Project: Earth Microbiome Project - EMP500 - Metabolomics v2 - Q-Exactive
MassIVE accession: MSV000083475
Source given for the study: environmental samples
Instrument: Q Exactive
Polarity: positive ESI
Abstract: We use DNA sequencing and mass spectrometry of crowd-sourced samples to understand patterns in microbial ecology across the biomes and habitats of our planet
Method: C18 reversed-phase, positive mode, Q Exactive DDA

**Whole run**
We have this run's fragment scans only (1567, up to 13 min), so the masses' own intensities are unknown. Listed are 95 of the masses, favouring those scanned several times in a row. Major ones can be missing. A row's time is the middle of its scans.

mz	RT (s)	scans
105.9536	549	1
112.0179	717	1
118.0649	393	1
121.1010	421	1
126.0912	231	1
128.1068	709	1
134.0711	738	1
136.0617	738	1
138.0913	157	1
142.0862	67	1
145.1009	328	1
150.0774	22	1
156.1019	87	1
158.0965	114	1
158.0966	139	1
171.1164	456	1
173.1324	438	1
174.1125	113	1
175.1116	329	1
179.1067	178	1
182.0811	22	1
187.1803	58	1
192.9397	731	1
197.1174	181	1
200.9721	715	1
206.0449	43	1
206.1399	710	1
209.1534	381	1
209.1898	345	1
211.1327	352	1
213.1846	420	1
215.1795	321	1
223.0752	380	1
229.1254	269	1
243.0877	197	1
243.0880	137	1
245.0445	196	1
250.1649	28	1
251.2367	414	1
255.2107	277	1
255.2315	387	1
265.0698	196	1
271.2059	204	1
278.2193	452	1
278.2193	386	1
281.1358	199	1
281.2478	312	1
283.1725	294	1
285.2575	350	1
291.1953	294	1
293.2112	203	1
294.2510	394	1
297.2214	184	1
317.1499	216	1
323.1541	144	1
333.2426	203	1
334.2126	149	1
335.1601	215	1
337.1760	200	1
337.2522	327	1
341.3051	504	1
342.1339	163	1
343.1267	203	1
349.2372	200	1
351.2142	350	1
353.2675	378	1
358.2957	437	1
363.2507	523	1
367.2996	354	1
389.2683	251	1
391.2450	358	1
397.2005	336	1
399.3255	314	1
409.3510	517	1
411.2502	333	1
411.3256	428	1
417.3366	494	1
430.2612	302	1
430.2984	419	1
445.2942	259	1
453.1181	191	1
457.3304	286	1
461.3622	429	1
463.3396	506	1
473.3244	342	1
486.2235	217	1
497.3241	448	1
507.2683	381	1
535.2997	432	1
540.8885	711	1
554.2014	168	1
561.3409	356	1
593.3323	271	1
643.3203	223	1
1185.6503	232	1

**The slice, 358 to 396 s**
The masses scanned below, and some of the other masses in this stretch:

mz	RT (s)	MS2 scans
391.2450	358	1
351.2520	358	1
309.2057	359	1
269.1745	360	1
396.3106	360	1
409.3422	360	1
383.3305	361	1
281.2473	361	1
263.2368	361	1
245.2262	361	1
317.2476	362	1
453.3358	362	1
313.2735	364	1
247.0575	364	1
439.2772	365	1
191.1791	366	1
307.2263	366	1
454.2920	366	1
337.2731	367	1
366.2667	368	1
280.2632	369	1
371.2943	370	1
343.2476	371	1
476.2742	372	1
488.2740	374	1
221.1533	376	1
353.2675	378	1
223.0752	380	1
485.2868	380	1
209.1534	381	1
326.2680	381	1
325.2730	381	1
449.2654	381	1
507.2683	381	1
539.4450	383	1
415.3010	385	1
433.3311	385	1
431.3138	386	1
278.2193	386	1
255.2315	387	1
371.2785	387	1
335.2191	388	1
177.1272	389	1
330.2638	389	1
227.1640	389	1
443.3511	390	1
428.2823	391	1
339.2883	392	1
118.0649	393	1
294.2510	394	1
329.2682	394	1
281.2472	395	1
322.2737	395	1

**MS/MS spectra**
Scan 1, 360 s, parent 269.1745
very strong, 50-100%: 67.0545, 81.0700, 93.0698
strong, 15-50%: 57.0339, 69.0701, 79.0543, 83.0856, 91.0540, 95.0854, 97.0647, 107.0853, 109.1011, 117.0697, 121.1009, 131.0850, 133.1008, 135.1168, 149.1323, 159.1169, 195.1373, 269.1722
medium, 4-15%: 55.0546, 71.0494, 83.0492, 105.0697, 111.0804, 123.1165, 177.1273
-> The ion is C15H25O4+.

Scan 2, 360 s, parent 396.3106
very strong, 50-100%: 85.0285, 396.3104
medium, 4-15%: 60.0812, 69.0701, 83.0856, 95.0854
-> The ion is C23H42NO4+. Likely class: Fatty Acyls.

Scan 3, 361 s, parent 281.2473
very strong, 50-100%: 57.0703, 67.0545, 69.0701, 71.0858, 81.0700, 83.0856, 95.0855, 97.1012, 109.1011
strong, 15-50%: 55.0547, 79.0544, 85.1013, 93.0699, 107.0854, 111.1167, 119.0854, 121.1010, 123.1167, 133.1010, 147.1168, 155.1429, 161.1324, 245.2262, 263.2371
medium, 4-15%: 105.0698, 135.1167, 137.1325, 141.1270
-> The ion is C18H33O2+.

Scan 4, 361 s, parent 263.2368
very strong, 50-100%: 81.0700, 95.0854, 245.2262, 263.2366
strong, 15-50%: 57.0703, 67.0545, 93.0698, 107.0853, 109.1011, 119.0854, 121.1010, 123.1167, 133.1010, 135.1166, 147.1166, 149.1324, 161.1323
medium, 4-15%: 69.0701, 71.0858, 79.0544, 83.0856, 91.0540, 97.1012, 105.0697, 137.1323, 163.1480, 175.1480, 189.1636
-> The ion is C18H31O+.

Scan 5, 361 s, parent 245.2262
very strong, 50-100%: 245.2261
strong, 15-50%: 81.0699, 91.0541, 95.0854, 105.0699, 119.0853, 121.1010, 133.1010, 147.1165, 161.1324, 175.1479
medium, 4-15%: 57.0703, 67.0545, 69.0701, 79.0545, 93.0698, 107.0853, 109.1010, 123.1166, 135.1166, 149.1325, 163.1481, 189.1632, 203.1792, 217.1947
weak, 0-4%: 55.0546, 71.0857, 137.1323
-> The ion is C18H29+.

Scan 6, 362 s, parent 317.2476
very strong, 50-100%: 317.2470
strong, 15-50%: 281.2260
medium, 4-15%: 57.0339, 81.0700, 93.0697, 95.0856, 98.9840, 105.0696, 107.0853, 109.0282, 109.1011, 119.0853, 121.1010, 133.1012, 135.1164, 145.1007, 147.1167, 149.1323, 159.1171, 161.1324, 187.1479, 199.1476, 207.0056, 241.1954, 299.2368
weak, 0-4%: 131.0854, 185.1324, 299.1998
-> The ion is C21H33O2+.
Structure candidates for C21H32O2 [M+H]+, most likely first: CC(=O)C1=CCC2C3CCC4CC(O)CCC4(C)C3CCC12C: 0.12; C#CC1CC(O)CC2CCC3C4CCC(O)C4(C)CCC3C12C: 0.03; Aglawone, CC=C1C(=O)CC2C3CCC4CC(O)CCC4(C)C3CCC12C: 0.03; something else: 0.82

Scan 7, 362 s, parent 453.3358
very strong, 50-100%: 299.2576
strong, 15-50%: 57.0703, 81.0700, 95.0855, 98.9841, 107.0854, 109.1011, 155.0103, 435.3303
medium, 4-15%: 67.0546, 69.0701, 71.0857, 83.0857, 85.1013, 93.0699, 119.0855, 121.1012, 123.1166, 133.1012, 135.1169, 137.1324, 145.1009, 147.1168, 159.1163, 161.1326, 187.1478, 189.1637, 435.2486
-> The ion is C30H45O3+.
Structure candidates for C30H46O4 [M+H-H2O]+, most likely first: enoxolone, CC1(C(=O)O)CCC2(C)CCC3(C)C(=CC(=O)C4C5(C)CCC(O)C(C)(C)C5CCC43C)C2C1: 0.11; something else: 0.89

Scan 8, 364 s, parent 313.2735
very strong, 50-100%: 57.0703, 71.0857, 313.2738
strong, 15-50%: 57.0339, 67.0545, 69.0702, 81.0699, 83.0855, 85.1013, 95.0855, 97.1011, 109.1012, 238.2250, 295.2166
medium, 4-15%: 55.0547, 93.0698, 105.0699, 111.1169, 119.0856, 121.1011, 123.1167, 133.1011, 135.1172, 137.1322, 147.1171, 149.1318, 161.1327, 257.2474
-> The ion is C19H37O3+. May be an in-source fragment.

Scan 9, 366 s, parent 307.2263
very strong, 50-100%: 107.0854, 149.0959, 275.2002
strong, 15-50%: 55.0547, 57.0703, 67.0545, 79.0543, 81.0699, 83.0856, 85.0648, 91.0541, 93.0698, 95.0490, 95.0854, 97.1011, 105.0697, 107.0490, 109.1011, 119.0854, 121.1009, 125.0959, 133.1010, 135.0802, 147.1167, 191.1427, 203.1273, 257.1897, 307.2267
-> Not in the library, but it fragments like FA 18:4;O offset by +14.0157 = +CH2. So [M+H]+ of C19H30O3. Suggests one more CH2 (methylated form or homolog). Treat the relationship as a lead only.

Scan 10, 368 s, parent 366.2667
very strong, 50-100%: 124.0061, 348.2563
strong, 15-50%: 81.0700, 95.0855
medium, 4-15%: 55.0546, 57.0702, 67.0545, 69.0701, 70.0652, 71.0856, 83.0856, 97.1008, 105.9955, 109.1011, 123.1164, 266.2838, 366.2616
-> Likely formula C18H39NO4S ([M+H]+, ion C18H40NO4S+). Likely class: Organic sulfonic acids and derivatives.
Structure candidates for C18H39NO4S [M+H]+, most likely first: 2-amino-3-hydroxy-octadecane-1-sulfonate, CCCCCCCCCCCCCCCC(O)C(N)CS(=O)(=O)O: 0.49; something else: 0.51

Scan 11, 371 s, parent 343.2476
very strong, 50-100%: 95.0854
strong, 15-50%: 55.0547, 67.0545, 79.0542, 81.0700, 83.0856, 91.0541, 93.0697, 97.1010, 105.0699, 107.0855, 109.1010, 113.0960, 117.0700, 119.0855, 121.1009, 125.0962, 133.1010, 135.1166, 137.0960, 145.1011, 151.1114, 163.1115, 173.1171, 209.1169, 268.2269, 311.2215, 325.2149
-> The ion is C19H35O5+.

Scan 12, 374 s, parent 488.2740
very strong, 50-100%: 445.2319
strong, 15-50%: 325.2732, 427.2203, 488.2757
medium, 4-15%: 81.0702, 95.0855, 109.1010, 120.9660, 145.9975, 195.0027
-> Likely formula C22H44NO7P ([M+Na]+, ion C22H44NNaO7P+).

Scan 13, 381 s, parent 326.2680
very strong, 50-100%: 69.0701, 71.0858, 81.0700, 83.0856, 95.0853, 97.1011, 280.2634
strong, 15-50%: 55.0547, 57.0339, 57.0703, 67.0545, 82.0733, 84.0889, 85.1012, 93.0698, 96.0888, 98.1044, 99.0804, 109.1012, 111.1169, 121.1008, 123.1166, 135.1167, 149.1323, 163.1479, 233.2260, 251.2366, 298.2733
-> Precursor loses CO to 298.2733, CH2O2 to 280.2634, C2H5NO2 to 251.2366. By mass alone: 97.1011 C7H13+, 95.0853 C7H11+, 83.0856 C6H11+, 81.0700 C6H9+, 69.0701 C5H9+. Candidate ion formulas, none certain: C19H36NO3+, score 0.76. Top candidate: [M+H]+ of C19H35NO3.

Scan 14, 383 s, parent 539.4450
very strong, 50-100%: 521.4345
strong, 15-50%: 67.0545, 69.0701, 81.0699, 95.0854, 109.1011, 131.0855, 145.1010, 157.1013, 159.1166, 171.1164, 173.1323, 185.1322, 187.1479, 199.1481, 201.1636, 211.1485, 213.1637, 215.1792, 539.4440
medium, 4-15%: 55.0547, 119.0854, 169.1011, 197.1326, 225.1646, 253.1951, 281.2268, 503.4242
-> Ion formula probably C36H59O3+.

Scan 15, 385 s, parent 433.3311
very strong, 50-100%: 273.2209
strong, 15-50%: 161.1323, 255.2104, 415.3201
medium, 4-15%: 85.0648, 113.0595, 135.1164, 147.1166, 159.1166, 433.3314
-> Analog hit: Tigogenin | CC1CCC2(OC1)OC1CC3C4CCC5CC(O)CCC5(C)C4CCC3(C)C1C2C | [M+H]+ | delta +15.9949 | +O. Ion C27H45O4+, neutral C27H44O4. Most simply an extra oxygen (hydroxylated or oxidized form), position undetermined. The formula is firmer than the structure.

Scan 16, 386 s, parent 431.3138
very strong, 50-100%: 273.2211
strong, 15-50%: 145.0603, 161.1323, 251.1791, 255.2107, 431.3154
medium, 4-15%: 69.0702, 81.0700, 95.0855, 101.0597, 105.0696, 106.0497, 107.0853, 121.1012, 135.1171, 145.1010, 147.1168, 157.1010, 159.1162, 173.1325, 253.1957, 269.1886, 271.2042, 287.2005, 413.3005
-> Level 3: related to the [M+H]+ ion of Tigogenin, CC1CCC2(OC1)OC1CC3C4CCC5CC(O)CCC5(C)C4CCC3(C)C1C2C, with +O -H2 (+13.9793 Da). That gives C27H42O4 ([M+H]+). Treat the relationship as a lead only.

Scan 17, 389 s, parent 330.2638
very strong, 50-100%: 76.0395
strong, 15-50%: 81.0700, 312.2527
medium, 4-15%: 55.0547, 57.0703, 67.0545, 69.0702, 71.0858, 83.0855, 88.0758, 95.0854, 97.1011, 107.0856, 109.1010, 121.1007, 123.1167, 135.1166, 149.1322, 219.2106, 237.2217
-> [M+H]+, C18H35NO4, CCCCCCCCCCCCCC(O)CC(=O)NCC(=O)O, 3-hydroxyhexadecanoyl glycine [level 2] Chain isomers are possible.

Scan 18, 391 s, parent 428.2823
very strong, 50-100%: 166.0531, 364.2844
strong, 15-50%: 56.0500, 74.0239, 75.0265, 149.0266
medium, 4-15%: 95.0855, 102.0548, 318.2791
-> Likely formula C23H41NO4S ([M+H]+, ion C23H42NO4S+).

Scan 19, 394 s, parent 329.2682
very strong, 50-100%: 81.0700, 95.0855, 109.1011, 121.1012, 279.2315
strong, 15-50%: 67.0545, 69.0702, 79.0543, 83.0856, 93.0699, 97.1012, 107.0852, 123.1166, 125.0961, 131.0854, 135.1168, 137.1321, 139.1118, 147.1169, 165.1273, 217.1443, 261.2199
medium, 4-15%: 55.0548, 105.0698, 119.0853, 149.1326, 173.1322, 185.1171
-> Likely formula C19H36O4 ([M+H]+, ion C19H37O4+).

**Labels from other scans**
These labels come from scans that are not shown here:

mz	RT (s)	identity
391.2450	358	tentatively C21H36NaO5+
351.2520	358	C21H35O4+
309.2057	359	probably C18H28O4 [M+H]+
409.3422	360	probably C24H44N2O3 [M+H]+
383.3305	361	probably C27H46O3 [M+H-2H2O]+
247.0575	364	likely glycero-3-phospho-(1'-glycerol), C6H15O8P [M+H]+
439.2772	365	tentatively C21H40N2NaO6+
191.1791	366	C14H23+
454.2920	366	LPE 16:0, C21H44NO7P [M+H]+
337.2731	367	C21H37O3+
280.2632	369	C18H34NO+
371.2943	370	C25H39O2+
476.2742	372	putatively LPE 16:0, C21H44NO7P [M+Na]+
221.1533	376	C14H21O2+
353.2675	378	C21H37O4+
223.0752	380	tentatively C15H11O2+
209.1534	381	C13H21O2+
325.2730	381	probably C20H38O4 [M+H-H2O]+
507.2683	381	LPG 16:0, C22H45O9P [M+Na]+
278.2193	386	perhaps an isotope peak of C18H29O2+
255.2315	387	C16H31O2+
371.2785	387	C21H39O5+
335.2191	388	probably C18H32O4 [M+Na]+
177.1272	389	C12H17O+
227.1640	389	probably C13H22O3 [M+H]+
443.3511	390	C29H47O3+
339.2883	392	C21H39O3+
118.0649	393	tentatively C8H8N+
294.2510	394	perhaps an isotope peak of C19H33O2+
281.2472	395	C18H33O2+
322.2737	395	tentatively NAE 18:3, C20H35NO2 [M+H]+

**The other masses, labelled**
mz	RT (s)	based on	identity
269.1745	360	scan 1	C15H25O4+
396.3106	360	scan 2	C23H42NO4+
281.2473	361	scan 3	C18H33O2+
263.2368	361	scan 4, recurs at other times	C18H31O+ (perhaps background, or a peak's tail)
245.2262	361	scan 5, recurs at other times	C18H29+ (perhaps background, or a peak's tail)
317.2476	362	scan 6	C21H33O2+
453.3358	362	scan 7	C30H45O3+
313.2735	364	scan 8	C19H37O3+
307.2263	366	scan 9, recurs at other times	probably C19H30O3 [M+H]+ (perhaps background, or a peak's tail)
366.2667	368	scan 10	probably C18H39NO4S [M+H]+
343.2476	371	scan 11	C19H35O5+
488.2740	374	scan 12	probably C22H44NO7P [M+Na]+
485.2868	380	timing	probably [M+H]+ of the molecule that gives 507.2683 (LPG 16:0)
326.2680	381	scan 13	not assigned
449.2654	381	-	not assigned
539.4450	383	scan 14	tentatively C36H59O3+
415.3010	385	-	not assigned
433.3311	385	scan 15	probably C27H44O4 [M+H]+
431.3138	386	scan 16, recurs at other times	probably C27H42O4 [M+H]+ (perhaps background, or a peak's tail)
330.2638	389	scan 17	putatively 3-hydroxyhexadecanoyl glycine or an isomer, C18H35NO4 [M+H]+
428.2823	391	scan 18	probably C23H41NO4S [M+H]+
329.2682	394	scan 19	probably C19H36O4 [M+H]+

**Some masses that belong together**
- At 381 s, 2 masses probably come from one molecule, LPG 16:0 (C22H45O9P): 507.2683 [M+Na]+ and 485.2868 [M+H]+.